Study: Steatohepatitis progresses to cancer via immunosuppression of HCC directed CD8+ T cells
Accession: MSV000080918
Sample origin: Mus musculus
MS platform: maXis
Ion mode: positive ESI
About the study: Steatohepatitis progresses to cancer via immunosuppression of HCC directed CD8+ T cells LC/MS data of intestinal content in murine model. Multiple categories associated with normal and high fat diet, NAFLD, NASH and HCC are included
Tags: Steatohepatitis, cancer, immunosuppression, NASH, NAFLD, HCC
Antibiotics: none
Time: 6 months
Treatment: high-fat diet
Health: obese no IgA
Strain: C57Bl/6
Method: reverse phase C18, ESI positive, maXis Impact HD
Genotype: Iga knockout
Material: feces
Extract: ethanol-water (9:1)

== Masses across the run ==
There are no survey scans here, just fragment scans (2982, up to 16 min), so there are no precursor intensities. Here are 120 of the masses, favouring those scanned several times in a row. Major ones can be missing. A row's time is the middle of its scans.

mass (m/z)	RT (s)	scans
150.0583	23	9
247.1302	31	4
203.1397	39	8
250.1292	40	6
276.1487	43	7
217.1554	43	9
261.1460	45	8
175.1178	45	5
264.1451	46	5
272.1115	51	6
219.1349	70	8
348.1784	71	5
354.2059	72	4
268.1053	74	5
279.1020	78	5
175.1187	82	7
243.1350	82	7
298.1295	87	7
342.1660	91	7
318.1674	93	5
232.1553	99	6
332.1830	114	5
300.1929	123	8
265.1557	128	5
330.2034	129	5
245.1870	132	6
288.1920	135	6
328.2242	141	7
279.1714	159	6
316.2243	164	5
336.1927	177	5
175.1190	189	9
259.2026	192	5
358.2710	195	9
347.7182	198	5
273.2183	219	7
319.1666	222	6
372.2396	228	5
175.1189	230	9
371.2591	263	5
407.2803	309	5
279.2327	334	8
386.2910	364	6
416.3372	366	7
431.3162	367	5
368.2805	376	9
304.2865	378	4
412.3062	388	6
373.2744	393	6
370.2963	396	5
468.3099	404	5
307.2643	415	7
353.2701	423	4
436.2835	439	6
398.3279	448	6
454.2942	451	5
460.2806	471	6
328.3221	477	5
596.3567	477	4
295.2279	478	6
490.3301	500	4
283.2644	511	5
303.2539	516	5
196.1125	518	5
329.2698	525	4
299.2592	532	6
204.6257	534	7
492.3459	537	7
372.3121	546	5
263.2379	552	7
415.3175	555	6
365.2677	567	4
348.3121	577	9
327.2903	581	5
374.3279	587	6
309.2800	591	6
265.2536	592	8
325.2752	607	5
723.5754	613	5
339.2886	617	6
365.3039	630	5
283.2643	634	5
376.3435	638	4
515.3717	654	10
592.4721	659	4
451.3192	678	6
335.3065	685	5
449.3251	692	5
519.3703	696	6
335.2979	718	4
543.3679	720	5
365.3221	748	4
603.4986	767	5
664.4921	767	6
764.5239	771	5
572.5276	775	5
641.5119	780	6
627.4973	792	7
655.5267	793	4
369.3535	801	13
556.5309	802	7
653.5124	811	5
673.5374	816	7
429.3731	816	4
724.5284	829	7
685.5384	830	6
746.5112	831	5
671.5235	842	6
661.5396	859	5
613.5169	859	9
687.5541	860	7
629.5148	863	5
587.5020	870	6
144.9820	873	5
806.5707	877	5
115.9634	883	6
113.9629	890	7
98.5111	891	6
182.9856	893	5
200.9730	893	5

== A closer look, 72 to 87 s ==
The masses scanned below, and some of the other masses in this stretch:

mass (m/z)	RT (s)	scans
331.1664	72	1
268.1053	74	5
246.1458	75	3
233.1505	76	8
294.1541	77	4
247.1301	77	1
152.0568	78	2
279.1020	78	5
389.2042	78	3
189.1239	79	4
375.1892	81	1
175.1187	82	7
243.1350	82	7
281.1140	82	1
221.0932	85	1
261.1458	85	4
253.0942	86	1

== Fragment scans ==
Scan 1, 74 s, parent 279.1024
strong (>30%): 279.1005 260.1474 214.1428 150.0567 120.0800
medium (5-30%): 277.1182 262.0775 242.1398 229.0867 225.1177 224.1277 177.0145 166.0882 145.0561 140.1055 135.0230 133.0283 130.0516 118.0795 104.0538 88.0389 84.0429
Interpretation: Composition C10H19N2O5S+; not identified further. This scan alone may not settle the call.

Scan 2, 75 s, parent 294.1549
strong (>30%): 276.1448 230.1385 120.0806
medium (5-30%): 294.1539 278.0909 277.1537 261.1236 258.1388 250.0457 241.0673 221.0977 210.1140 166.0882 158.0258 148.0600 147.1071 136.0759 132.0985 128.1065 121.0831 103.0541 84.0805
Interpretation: Likely formula C12H23NO7 ([M+H]+, ion C12H24NO7+). (p = 0.75).
Assigned peaks:
294.1539: precursor
276.1448: C12H22NO6+ (loss of H2O)
230.1385: C11H20NO4+ (loss of CH2O2 + H2O)
148.0600: C5H10NO4+ (loss of C7H14O3)
136.0759: C8H10NO+
128.1065: C7H14NO+ (loss of C5H10O6)
120.0806: C8H10N+
103.0541: C8H7+
84.0805: C5H10N+

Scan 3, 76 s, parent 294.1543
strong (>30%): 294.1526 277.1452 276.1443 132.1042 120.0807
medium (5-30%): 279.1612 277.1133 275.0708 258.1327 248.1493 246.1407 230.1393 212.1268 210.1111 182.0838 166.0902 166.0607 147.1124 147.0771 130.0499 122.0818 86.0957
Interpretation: Likely formula C12H23NO7 ([M+H]+, ion C12H24NO7+). This scan alone may not settle the call. (p = 0.71).
Assigned peaks:
276.1443: C12H22NO6+ (loss of H2O)
258.1327: C12H20NO5+ (loss of 2 H2O)
248.1493: C11H22NO5+ (loss of CH2O2)
230.1393: C11H20NO4+ (loss of CH2O2 + H2O)
212.1268: C11H18NO3+
210.1111: C11H16NO3+
130.0499: C5H8NO3+ (loss of C7H16O4)
122.0818: C4H12NO3+ (loss of C8H12O4)
120.0807: C8H10N+
86.0957: C5H12N+

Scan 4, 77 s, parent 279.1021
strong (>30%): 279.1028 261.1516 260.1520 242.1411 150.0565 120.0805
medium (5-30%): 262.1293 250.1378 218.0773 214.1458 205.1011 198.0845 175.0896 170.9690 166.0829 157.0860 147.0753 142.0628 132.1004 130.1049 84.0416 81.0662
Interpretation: Small ions: 157.0860 C8H13O3+, 120.0805 C8H10N+.

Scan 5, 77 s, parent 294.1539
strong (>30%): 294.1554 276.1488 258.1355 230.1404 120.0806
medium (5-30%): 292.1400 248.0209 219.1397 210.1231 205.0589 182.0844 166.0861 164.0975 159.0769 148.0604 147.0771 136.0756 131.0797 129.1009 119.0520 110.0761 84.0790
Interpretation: Best ion formula, uncertain: C12H24NO7+. This scan alone may not settle the call.

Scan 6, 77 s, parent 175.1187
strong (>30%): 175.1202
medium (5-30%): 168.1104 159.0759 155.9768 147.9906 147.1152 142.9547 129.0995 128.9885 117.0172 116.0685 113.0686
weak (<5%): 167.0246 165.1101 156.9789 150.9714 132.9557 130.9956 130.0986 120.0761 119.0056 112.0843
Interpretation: Best ion formula, uncertain: C6H15N4O2+. This spectrum alone may not be enough to confirm it.

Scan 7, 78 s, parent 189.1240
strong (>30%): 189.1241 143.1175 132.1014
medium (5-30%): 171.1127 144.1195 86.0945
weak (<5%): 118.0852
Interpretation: Composition C8H17N2O3+; not identified further. (p = 1.00). Class: Carboxylic acids and derivatives.
Assigned peaks:
189.1241: precursor
171.1127: C8H15N2O2+ (loss of H2O)
143.1175: C7H15N2O+ (loss of CH2O2)
132.1014: C6H14NO2+ (loss of C2H3NO)

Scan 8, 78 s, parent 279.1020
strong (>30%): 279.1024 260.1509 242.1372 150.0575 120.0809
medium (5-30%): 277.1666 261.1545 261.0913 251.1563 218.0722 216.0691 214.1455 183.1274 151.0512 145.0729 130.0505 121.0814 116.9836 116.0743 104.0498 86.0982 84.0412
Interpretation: Tentatively gamma-Glutamylmethionine, CSCCC(NC(=O)CCC(N)C(=O)O)C(=O)O (C10H18N2O5S, [M+H]+). (p = 0.54). Class: Carboxylic acids and derivatives. This scan alone may not settle the call.
Assigned peaks:
279.1024: precursor
261.0913: C10H17N2O4S+ (loss of H2O)
216.0691: C9H14NO3S+ (loss of CH5NO2)
150.0575: C5H12NO2S+ (loss of C5H7NO3)
130.0505: C5H8NO3+ (loss of C5H11NO2S)
120.0809: C8H10N+
104.0498: C7H6N+
Chance of each structure for C10H18N2O5S [M+H]+:
gamma-Glutamylmethionine, CSCCC(NC(=O)CCC(N)C(=O)O)C(=O)O (0.54)
not listed (0.46)

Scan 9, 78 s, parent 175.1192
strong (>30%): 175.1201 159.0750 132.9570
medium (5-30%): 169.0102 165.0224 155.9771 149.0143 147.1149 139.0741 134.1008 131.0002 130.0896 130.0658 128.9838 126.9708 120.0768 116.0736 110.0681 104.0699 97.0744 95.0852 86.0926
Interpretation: Best ion formula, uncertain: C6H15N4O2+. This spectrum alone may not be enough to confirm it.

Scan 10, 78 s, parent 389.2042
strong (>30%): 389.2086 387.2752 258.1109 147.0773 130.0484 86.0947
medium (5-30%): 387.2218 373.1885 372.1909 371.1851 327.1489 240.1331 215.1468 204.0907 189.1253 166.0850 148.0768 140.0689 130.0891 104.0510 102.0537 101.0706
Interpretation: Small ions: 101.0706 C4H9N2O+.

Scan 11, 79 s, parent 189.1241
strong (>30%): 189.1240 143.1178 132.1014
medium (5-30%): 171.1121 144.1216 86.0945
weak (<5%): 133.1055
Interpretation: Composition C8H17N2O3+; not identified further. (p = 1.00). Class: Carboxylic acids and derivatives.
Assigned peaks:
189.1240: precursor
171.1121: C8H15N2O2+ (loss of H2O)
143.1178: C7H15N2O+ (loss of CH2O2)
132.1014: C6H14NO2+ (loss of C2H3NO)

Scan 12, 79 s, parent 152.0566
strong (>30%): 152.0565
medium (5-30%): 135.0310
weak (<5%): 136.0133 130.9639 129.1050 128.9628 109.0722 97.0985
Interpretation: Best ion formula, uncertain: C5H6N5O+. May be an in-source fragment.

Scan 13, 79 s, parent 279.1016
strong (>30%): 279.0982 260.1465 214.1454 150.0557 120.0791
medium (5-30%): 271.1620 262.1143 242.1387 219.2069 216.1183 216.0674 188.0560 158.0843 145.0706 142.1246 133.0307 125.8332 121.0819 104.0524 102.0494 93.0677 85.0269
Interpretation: Best ion formula, uncertain: C10H19N2O5S+. This scan alone may not settle the call.

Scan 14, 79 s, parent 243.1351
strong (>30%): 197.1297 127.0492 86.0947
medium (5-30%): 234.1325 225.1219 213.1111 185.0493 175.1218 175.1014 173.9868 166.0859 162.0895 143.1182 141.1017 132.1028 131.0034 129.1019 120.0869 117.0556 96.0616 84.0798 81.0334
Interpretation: Best ion formula, uncertain: C11H19N2O4+.

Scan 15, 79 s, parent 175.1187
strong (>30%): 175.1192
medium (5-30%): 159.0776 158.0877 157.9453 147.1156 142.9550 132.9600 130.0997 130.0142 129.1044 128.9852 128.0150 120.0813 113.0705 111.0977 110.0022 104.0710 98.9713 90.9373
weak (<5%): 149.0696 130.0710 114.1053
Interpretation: Best ion formula, uncertain: C6H15N4O2+. This spectrum alone may not be enough to confirm it.

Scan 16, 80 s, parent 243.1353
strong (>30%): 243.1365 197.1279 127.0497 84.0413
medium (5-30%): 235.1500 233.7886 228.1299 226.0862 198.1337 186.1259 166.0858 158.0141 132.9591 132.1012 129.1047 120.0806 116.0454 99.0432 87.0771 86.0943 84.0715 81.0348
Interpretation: Neutral losses: CH2O2 to 197.1279. Small ions: 127.0497 C5H7N2O2+, 120.0806 C8H10N+.

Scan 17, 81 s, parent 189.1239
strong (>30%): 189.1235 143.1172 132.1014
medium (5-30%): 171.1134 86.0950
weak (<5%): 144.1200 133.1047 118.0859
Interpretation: Composition C8H17N2O3+; not identified further. (p = 1.00). Class: Carboxylic acids and derivatives.
Assigned peaks:
189.1235: precursor
171.1134: C8H15N2O2+ (loss of H2O)
143.1172: C7H15N2O+ (loss of CH2O2)
132.1014: C6H14NO2+ (loss of C2H3NO)
118.0859: C5H12NO2+ (loss of C3H5NO)

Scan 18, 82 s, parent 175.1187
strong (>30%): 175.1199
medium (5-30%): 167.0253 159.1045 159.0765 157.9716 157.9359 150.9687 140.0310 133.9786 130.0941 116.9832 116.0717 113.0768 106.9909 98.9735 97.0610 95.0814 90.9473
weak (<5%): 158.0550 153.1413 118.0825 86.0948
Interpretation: Best ion formula, uncertain: C6H15N4O2+.

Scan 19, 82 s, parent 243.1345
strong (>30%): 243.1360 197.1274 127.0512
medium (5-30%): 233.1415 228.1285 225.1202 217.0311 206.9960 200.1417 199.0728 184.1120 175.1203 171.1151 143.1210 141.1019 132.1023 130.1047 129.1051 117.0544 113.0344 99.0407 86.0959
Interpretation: Neutral losses: CH2O2 to 197.1274. Small ions: 132.1023 C6H14NO2+, 117.0544 C5H9O3+, 113.0344 C4H5N2O2+, 86.0959 C5H12N+.

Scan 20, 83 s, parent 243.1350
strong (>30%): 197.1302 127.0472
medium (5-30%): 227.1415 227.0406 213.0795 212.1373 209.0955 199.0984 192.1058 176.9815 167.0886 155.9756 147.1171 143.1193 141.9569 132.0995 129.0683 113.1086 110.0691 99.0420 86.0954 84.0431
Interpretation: Best ion formula, uncertain: C11H19N2O4+. This scan alone may not settle the call. Some main peaks are unassigned, so the spectrum may be mixed.

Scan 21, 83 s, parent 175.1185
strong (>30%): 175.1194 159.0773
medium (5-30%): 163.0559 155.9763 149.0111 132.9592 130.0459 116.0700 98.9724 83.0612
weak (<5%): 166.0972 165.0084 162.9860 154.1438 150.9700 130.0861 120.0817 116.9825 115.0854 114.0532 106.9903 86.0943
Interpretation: Best ion formula, uncertain: C6H15N4O2+. This spectrum alone may not be enough to confirm it.

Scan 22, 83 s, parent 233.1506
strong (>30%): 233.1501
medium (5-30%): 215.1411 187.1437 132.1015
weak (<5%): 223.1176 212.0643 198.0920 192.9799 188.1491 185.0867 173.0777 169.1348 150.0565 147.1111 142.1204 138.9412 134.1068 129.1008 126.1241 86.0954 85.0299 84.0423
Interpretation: Likely formula C10H20N2O4 ([M+H]+, ion C10H21N2O4+). (p = 0.85). Class: Carboxylic acids and derivatives.
Assigned peaks:
233.1501: precursor
187.1437: C9H19N2O2+ (loss of CH2O2)
132.1015: C6H14NO2+ (loss of C4H7NO2)
86.0954: C5H12N+ (loss of C5H9NO4)
Chance of each structure for C10H20N2O4 [M+H]+:
2-[(3-amino-2-hydroxybutanoyl)amino]-4-methylpentanoic acid, CC(C)CC(NC(=O)C(O)C(C)N)C(=O)O (0.09)
Threonylleucine, CC(C)CC(NC(=O)C(N)C(C)O)C(=O)O (0.05)
not listed (0.86)

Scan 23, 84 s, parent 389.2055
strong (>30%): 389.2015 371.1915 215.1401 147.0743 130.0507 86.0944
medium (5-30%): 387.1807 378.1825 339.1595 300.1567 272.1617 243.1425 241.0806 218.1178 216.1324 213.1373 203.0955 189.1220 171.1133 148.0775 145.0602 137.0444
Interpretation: Best ion formula, uncertain: C16H29N4O7+. This scan alone may not settle the call. (p = 0.54).
Assigned peaks:
389.2015: precursor
371.1915: C16H27N4O6+ (loss of H2O)
241.0806: C10H13N2O5+ (loss of C6H16N2O2)
218.1178: C13H16NO2+
215.1401: C10H19N2O3+ (loss of C6H10N2O4)
213.1373: C14H17N2+
189.1220: C8H17N2O3+
171.1133: C8H15N2O2+
145.0602: C5H9N2O3+
137.0444: C4H9O5+
130.0507: C5H8NO3+
Chance of each structure for C16H28N4O7 [M+H]+:
Leu-Glu-Gln, CC(C)CC(N)C(=O)NC(CCC(=O)O)C(=O)NC(CCC(N)=O)C(=O)O (0.09)
Ile-Glu-Gln, CCC(C)C(N)C(=O)NC(CCC(=O)O)C(=O)NC(CCC(N)=O)C(=O)O (0.05)
not listed (0.86)

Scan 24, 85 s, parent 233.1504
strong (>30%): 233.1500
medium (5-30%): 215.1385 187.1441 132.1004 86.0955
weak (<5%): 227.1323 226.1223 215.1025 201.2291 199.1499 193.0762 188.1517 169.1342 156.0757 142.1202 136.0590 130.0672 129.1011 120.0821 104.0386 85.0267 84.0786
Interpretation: Likely formula C10H20N2O4 ([M+H]+, ion C10H21N2O4+). (p = 0.84). Class: Carboxylic acids and derivatives.
Assigned peaks:
233.1500: precursor
215.1385: C10H19N2O3+ (loss of H2O)
187.1441: C9H19N2O2+ (loss of CH2O2)
169.1342: C9H17N2O+ (loss of CH2O2 + H2O)
86.0955: C5H12N+ (loss of C5H9NO4)
Chance of each structure for C10H20N2O4 [M+H]+:
2-[(3-amino-2-hydroxybutanoyl)amino]-4-methylpentanoic acid, CC(C)CC(NC(=O)C(O)C(C)N)C(=O)O (0.09)
Threonylleucine, CC(C)CC(NC(=O)C(N)C(C)O)C(=O)O (0.06)
Thr-Ile, CCC(C)C(NC(=O)C(N)C(C)O)C(=O)O (0.04)
not listed (0.81)

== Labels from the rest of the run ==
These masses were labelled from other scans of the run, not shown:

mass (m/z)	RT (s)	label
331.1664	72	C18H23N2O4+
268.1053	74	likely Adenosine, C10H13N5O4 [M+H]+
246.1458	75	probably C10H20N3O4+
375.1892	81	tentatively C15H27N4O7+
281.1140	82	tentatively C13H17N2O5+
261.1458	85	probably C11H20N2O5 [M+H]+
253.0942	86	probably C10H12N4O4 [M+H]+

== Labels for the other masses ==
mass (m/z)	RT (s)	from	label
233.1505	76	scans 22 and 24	probably C10H20N2O4 [M+H]+
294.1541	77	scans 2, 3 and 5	probably C12H23NO7 [M+H]+
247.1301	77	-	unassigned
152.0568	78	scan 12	tentatively C5H6N5O+
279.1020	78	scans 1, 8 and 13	tentatively gamma-Glutamylmethionine, C10H18N2O5S [M+H]+
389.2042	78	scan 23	tentatively C16H29N4O7+
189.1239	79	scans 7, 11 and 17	C8H17N2O3+
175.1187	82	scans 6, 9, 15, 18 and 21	tentatively C6H15N4O2+
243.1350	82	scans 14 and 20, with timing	probably [M+H-H2O]+ of the molecule that gives 261.1458 (C11H20N2O5)
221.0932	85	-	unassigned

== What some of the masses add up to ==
- At 85 s, 2 masses probably come from one molecule, C11H20N2O5: 261.1458 [M+H]+ and 243.1350 [M+H-H2O]+.